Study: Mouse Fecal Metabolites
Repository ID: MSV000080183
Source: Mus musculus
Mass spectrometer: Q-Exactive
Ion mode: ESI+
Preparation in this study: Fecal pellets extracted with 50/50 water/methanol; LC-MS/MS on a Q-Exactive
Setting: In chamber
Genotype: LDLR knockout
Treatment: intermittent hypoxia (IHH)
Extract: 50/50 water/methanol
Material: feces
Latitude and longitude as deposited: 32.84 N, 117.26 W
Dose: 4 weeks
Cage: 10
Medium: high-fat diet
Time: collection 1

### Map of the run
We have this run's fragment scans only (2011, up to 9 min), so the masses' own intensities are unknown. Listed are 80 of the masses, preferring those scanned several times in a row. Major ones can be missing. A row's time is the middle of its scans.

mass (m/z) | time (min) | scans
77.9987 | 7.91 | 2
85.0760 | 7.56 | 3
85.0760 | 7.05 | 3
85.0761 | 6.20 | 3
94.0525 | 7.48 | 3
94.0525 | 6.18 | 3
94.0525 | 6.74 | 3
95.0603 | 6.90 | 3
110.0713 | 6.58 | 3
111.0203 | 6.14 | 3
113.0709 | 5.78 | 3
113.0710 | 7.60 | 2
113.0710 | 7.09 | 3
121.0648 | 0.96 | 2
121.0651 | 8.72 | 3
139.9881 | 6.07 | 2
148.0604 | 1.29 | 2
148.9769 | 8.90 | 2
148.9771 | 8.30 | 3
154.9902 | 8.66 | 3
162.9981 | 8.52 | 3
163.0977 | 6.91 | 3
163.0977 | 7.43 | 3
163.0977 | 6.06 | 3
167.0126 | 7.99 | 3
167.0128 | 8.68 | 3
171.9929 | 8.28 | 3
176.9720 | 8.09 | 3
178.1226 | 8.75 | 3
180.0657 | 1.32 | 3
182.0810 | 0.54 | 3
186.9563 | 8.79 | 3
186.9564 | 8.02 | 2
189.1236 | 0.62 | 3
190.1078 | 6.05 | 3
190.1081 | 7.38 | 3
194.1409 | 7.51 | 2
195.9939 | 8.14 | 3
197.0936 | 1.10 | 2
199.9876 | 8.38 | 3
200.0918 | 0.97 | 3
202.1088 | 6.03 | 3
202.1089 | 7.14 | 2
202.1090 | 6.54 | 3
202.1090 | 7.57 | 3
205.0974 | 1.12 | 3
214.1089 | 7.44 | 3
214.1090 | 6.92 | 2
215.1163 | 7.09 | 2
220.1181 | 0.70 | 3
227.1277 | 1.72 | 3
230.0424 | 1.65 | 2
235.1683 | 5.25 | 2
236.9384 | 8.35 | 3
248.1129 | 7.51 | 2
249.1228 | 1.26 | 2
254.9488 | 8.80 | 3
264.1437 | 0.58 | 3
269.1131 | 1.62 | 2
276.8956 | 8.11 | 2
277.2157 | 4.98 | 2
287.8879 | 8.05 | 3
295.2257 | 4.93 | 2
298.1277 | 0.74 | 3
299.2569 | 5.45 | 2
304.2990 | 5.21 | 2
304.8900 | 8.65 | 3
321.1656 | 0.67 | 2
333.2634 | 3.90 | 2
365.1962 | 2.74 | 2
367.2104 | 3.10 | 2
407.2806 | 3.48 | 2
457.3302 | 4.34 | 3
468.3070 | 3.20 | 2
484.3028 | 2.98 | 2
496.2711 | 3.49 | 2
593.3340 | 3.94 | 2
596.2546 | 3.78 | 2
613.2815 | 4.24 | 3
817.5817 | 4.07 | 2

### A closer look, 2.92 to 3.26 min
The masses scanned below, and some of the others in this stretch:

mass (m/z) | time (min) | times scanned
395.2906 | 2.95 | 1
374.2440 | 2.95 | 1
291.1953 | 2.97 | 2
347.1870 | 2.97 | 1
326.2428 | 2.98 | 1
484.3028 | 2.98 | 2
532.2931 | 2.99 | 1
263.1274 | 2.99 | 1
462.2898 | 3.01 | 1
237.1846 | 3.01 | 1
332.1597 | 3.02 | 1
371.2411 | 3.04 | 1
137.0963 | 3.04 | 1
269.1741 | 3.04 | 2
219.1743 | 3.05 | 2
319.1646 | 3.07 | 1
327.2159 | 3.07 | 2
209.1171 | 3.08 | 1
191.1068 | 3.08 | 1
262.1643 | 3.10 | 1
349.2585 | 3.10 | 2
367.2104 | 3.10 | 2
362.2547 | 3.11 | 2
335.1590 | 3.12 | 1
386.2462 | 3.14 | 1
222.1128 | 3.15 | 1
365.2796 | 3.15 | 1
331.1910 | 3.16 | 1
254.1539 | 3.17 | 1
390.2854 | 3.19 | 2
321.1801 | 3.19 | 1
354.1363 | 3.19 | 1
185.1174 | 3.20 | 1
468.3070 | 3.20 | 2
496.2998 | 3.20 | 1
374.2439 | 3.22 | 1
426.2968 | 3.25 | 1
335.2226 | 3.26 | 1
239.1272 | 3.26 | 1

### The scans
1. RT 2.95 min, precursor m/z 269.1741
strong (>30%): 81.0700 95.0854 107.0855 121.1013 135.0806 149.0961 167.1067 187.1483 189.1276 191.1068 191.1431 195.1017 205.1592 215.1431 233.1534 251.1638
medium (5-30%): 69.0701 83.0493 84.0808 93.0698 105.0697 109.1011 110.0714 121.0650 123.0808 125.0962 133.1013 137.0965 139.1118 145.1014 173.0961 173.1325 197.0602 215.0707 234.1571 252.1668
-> Precursor ion composition C15H25O4+; no structure assigned.
Peaks:
  69.0701 C5H9+
  81.0700 C6H9+
  83.0493 C5H7O+
  93.0698 C7H9+
  95.0854 C7H11+
  105.0697 C8H9+
  107.0855 C8H11+
  109.1011 C8H13+
  121.0650 C8H9O+
  123.0808 C8H11O+
  125.0962 C8H13O+
  133.1013 C10H13+
  135.0806 C9H11O+
  137.0965 C9H13O+
  139.1118 C9H15O+
  145.1014 C11H13+
  149.0961 C10H13O+
  167.1067 C10H15O2+
  173.0961 C12H13O+
  173.1325 C13H17+
  187.1483 C14H19+
  189.1276 C13H17O+
  191.1068 C12H15O2+
  191.1431 C13H19O+
  195.1017 C11H15O3+
  205.1592 C14H21O+
  215.1431 C15H19O+
  233.1534 C15H21O2+
  251.1638 C15H23O3+

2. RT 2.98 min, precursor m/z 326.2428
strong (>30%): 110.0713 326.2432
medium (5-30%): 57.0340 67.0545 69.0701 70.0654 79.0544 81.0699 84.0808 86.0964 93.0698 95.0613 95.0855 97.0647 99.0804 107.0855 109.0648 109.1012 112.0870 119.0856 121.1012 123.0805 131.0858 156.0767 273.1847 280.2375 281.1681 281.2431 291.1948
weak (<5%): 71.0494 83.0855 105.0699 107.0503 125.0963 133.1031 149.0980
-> Best ion formula, uncertain: C17H32N3O3+.
Peaks:
  57.0340 C3H5O+
  67.0545 C5H7+
  69.0701 C5H9+
  70.0654 C4H8N+
  71.0494 C4H7O+
  79.0544 C6H7+
  81.0699 C6H9+
  83.0855 C6H11+
  84.0808 C5H10N+
  86.0964 C5H12N+
  93.0698 C7H9+
  95.0613 C5H7N2+
  95.0855 C7H11+
  97.0647 C6H9O+
  99.0804 C6H11O+
  105.0699 C8H9+
  107.0503 C7H7O+
  107.0855 C8H11+
  109.0648 C7H9O+
  109.1012 C8H13+
  110.0713 C5H8N3+
  112.0870 C5H10N3+
  119.0856 C9H11+
  123.0805 C8H11O+
  125.0963 C8H13O+
  131.0858 C10H11+
  156.0767 C6H10N3O2+
  280.2375 C16H30N3O+
  326.2432 C17H32N3O3+ precursor

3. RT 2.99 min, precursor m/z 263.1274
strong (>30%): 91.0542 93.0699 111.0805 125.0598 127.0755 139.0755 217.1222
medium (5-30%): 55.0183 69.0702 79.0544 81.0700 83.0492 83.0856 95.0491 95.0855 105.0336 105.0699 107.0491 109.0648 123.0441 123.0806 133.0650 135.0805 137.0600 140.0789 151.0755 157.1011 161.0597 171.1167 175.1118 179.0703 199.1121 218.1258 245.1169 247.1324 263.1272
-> The ion is C15H19O4+.
Peaks:
  55.0183 C3H3O+
  69.0702 C5H9+
  79.0544 C6H7+
  81.0700 C6H9+
  83.0492 C5H7O+
  83.0856 C6H11+
  91.0542 C7H7+
  93.0699 C7H9+
  95.0491 C6H7O+
  95.0855 C7H11+
  105.0336 C7H5O+
  105.0699 C8H9+
  107.0491 C7H7O+
  109.0648 C7H9O+
  111.0805 C7H11O+
  123.0441 C7H7O2+
  123.0806 C8H11O+
  125.0598 C7H9O2+
  127.0755 C7H11O2+
  133.0650 C9H9O+
  135.0805 C9H11O+
  137.0600 C8H9O2+
  139.0755 C8H11O2+
  151.0755 C9H11O2+
  157.1011 C12H13+
  161.0597 C10H9O2+
  171.1167 C13H15+
  175.1118 C12H15O+
  179.0703 C10H11O3+
  199.1121 C14H15O+
  217.1222 C14H17O2+
  245.1169 C15H17O3+
  263.1272 C15H19O4+ precursor

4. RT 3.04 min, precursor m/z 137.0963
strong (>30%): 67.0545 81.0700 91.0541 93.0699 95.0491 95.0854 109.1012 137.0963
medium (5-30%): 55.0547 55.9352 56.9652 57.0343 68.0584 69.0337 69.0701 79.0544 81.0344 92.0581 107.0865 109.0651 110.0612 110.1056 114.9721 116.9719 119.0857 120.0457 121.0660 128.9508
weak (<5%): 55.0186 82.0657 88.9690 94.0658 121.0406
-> The ion is C9H13O+.
Peaks:
  55.0547 C4H7+
  57.0343 C3H5O+
  67.0545 C5H7+
  69.0337 C4H5O+
  69.0701 C5H9+
  79.0544 C6H7+
  81.0344 C5H5O+
  81.0700 C6H9+
  91.0541 C7H7+
  93.0699 C7H9+
  95.0491 C6H7O+
  95.0854 C7H11+
  107.0865 C8H11+
  109.0651 C7H9O+
  109.1012 C8H13+
  119.0857 C9H11+
  121.0660 C8H9O+
  137.0963 C9H13O+ precursor

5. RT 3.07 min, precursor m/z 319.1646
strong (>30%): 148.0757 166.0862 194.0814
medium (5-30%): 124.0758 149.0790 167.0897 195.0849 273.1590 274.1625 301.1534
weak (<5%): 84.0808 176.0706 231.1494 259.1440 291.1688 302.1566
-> C17H23N2O4+; most likely C17H22N2O4 as [M+H]+. No structure assigned.
Peaks:
  124.0758 C7H10NO+
  148.0757 C9H10NO+
  166.0862 C9H12NO2+
  194.0814 C10H12NO3+
  231.1494 C14H19N2O+
  273.1590 C16H21N2O2+
  291.1688 C16H23N2O3+
  301.1534 C17H21N2O3+

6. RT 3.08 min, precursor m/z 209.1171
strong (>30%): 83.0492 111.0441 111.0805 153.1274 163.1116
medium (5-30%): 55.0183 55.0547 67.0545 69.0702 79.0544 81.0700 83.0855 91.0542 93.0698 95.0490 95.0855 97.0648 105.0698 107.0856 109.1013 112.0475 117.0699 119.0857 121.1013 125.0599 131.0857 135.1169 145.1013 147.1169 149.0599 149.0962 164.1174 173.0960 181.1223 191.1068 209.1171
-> The ion is C12H17O3+. Possibly formed in the source.
Peaks:
  55.0183 C3H3O+
  55.0547 C4H7+
  67.0545 C5H7+
  69.0702 C5H9+
  79.0544 C6H7+
  81.0700 C6H9+
  83.0492 C5H7O+
  83.0855 C6H11+
  91.0542 C7H7+
  93.0698 C7H9+
  95.0490 C6H7O+
  95.0855 C7H11+
  97.0648 C6H9O+
  105.0698 C8H9+
  107.0856 C8H11+
  109.1013 C8H13+
  111.0441 C6H7O2+
  111.0805 C7H11O+
  117.0699 C9H9+
  119.0857 C9H11+
  125.0599 C7H9O2+
  131.0857 C10H11+
  135.1169 C10H15+
  145.1013 C11H13+
  147.1169 C11H15+
  149.0599 C9H9O2+
  149.0962 C10H13O+
  153.1274 C10H17O+
  163.1116 C11H15O+
  173.0960 C12H13O+
  181.1223 C11H17O2+
  191.1068 C12H15O2+
  209.1171 C12H17O3+ precursor

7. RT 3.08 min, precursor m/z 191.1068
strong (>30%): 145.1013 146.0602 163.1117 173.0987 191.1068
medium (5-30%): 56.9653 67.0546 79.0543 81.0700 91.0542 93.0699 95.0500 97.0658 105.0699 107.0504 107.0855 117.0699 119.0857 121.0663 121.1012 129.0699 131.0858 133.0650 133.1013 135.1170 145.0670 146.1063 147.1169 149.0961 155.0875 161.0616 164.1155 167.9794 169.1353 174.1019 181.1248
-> The ion is C12H15O2+.
Peaks:
  67.0546 C5H7+
  79.0543 C6H7+
  81.0700 C6H9+
  91.0542 C7H7+
  93.0699 C7H9+
  95.0500 C6H7O+
  97.0658 C6H9O+
  105.0699 C8H9+
  107.0504 C7H7O+
  107.0855 C8H11+
  117.0699 C9H9+
  119.0857 C9H11+
  129.0699 C10H9+
  131.0858 C10H11+
  133.0650 C9H9O+
  133.1013 C10H13+
  135.1170 C10H15+
  145.1013 C11H13+
  147.1169 C11H15+
  149.0961 C10H13O+
  163.1117 C11H15O+
  191.1068 C12H15O2+ precursor

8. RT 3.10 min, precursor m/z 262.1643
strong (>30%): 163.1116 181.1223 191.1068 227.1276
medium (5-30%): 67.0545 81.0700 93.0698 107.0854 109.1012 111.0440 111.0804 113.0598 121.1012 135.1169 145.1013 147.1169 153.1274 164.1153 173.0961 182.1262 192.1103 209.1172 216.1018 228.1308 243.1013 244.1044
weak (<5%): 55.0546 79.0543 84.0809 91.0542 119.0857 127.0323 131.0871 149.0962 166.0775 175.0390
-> C12H24NO5+; most likely C12H20O5 as [M+NH4]+. No structure assigned.
Peaks:
  55.0546 C4H7+
  67.0545 C5H7+
  79.0543 C6H7+
  81.0700 C6H9+
  91.0542 C7H7+
  93.0698 C7H9+
  107.0854 C8H11+
  109.1012 C8H13+
  111.0440 C6H7O2+
  111.0804 C7H11O+
  113.0598 C6H9O2+
  119.0857 C9H11+
  135.1169 C10H15+
  145.1013 C11H13+
  147.1169 C11H15+
  149.0962 C10H13O+
  153.1274 C10H17O+
  163.1116 C11H15O+
  173.0961 C12H13O+
  181.1223 C11H17O2+
  191.1068 C12H15O2+
  209.1172 C12H17O3+
  227.1276 C12H19O4+

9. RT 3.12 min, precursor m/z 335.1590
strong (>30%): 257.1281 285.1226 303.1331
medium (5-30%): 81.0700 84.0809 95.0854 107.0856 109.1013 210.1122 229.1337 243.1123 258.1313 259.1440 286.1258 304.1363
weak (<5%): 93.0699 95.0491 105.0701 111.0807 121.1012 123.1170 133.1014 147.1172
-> C17H23N2O5+; most likely C17H22N2O5 as [M+H]+. No structure assigned.
Peaks:
  81.0700 C6H9+
  84.0809 C5H10N+
  95.0854 C7H11+
  107.0856 C8H11+
  109.1013 C8H13+
  210.1122 C11H16NO3+
  229.1337 C14H17N2O+
  243.1123 C14H15N2O2+
  257.1281 C15H17N2O2+
  259.1440 C15H19N2O2+
  285.1226 C16H17N2O3+
  303.1331 C16H19N2O4+

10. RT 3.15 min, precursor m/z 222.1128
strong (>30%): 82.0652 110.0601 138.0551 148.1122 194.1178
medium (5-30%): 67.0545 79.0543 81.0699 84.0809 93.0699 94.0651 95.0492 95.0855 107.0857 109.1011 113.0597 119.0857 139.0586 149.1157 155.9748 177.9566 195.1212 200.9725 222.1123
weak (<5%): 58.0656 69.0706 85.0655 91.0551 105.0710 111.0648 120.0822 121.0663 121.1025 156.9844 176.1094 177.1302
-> The ion is C12H16NO3+.
Peaks:
  58.0656 C3H8N+
  67.0545 C5H7+
  79.0543 C6H7+
  81.0699 C6H9+
  82.0652 C5H8N+
  84.0809 C5H10N+
  85.0655 C5H9O+
  93.0699 C7H9+
  94.0651 C6H8N+
  95.0492 C6H7O+
  95.0855 C7H11+
  105.0710 C8H9+
  107.0857 C8H11+
  109.1011 C8H13+
  110.0601 C6H8NO+
  113.0597 C6H9O2+
  119.0857 C9H11+
  120.0822 C8H10N+
  138.0551 C7H8NO2+
  148.1122 C10H14N+
  194.1178 C11H16NO2+
  222.1123 C12H16NO3+ precursor

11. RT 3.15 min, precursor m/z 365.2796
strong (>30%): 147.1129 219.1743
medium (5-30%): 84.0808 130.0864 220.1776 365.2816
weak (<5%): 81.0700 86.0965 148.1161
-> C21H37N2O3+; most likely C21H36N2O3 as [M+H]+. No structure assigned. Likely class: Carboxylic acids and derivatives.
Peaks:
  84.0808 C5H10N+
  86.0965 C5H12N+
  130.0864 C6H12NO2+
  147.1129 C6H15N2O2+
  219.1743 C15H23O+
  365.2816 C21H37N2O3+ precursor
Structure candidates for C21H36N2O3 [M+H]+, most likely first:
  0.20 CC(C)(C)c1cc(CNCCCCC(N)C(=O)O)cc(C(C)(C)C)c1O (in silico)
  0.80 none of these

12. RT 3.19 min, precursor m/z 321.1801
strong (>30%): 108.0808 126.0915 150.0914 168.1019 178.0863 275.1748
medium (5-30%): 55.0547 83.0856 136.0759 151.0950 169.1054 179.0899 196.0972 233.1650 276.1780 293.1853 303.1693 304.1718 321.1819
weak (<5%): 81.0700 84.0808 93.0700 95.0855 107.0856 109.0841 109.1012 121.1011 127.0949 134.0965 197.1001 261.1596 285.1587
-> C17H25N2O4+; most likely C17H24N2O4 as [M+H]+. No structure assigned.
Peaks:
  55.0547 C4H7+
  81.0700 C6H9+
  83.0856 C6H11+
  93.0700 C7H9+
  95.0855 C7H11+
  108.0808 C7H10N+
  126.0915 C7H12NO+
  134.0965 C9H12N+
  136.0759 C8H10NO+
  150.0914 C9H12NO+
  168.1019 C9H14NO2+
  178.0863 C10H12NO2+
  196.0972 C10H14NO3+
  233.1650 C14H21N2O+
  275.1748 C16H23N2O2+
  293.1853 C16H25N2O3+
  303.1693 C17H23N2O3+
  321.1819 C17H25N2O4+ precursor

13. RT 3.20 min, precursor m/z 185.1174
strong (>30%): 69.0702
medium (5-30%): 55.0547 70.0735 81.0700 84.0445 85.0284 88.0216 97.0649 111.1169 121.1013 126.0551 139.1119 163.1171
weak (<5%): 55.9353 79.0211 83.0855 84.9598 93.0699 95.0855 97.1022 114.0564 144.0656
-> The ion is C10H17O3+.
Peaks:
  55.0547 C4H7+
  69.0702 C5H9+
  81.0700 C6H9+
  83.0855 C6H11+
  85.0284 C4H5O2+
  93.0699 C7H9+
  97.0649 C6H9O+
  97.1022 C7H13+
  111.1169 C8H15+
  139.1119 C9H15O+

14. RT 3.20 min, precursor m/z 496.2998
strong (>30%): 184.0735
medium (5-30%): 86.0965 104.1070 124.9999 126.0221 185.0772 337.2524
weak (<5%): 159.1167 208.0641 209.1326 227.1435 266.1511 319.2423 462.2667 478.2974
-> C23H47NO8P+; most likely C23H46NO8P as [M+H]+. No structure assigned. Likely class: Glycerophospholipids.
Peaks:
  86.0965 C5H12N+
  104.1070 C5H14NO+
  124.9999 C2H6O4P+
  184.0735 C5H15NO4P+

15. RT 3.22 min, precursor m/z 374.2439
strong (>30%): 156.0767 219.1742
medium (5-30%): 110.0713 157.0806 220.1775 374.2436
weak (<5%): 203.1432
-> C21H32N3O3+; most likely C21H31N3O3 as [M+H]+. No structure assigned. Likely class: Carboxylic acids and derivatives.
Peaks:
  110.0713 C5H8N3+
  156.0767 C6H10N3O2+
  219.1742 C15H23O+
  374.2436 C21H32N3O3+ precursor
Structure candidates for C21H31N3O3 [M+H]+, most likely first:
  0.20 CC(C)(C)c1cc(CNC(Cc2cnc[nH]2)C(=O)O)cc(C(C)(C)C)c1O (in silico)
  0.80 none of these

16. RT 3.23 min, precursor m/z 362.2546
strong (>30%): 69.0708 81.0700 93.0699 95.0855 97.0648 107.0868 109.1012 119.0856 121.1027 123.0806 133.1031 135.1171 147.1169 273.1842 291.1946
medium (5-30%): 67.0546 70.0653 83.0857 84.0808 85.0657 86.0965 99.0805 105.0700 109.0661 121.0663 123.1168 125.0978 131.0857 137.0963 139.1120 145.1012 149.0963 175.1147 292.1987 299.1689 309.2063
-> The ion is C18H36NO6+.
Peaks:
  67.0546 C5H7+
  69.0708 C5H9+
  81.0700 C6H9+
  83.0857 C6H11+
  85.0657 C5H9O+
  93.0699 C7H9+
  95.0855 C7H11+
  97.0648 C6H9O+
  99.0805 C6H11O+
  105.0700 C8H9+
  107.0868 C8H11+
  109.0661 C7H9O+
  109.1012 C8H13+
  119.0856 C9H11+
  123.0806 C8H11O+
  123.1168 C9H15+
  131.0857 C10H11+
  135.1171 C10H15+
  137.0963 C9H13O+
  139.1120 C9H15O+
  145.1012 C11H13+
  147.1169 C11H15+
  149.0963 C10H13O+
  273.1842 C18H25O2+
  291.1946 C18H27O3+
  309.2063 C18H29O4+

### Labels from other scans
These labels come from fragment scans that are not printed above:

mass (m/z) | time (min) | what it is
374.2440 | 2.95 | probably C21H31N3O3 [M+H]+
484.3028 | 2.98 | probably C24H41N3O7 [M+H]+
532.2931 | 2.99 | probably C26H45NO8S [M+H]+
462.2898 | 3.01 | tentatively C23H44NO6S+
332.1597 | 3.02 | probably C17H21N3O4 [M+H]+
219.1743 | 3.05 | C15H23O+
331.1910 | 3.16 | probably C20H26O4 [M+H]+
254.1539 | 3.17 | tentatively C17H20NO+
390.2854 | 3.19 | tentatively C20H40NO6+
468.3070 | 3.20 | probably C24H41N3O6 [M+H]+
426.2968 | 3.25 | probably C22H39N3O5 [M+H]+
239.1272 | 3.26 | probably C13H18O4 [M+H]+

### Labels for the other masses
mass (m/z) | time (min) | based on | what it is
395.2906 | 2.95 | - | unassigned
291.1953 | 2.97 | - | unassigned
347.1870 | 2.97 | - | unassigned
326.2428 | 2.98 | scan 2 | tentatively C17H32N3O3+
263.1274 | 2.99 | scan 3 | C15H19O4+
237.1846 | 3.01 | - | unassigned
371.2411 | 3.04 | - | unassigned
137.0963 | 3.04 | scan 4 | C9H13O+
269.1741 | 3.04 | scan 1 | C15H25O4+
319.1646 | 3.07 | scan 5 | probably C17H22N2O4 [M+H]+
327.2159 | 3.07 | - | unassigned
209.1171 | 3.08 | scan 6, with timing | probably [M+H-2H2O]+ of the molecule that gives 262.1643 (C12H20O5)
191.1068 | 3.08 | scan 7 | C12H15O2+
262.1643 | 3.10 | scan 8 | probably C12H20O5 [M+NH4]+
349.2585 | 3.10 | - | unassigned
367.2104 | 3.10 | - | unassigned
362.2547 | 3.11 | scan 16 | C18H36NO6+
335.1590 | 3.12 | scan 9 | probably C17H22N2O5 [M+H]+
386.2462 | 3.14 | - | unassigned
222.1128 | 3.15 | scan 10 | C12H16NO3+
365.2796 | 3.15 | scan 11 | probably C21H36N2O3 [M+H]+
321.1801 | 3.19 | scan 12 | probably C17H24N2O4 [M+H]+
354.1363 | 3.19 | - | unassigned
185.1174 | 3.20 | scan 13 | C10H17O3+
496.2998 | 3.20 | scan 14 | probably C23H46NO8P [M+H]+
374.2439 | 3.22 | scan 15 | probably C21H31N3O3 [M+H]+
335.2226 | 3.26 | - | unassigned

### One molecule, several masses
- At 3.10 min, 2 masses probably come from one molecule, C12H20O5: 262.1643 [M+NH4]+ and 209.1171 [M+H-2H2O]+.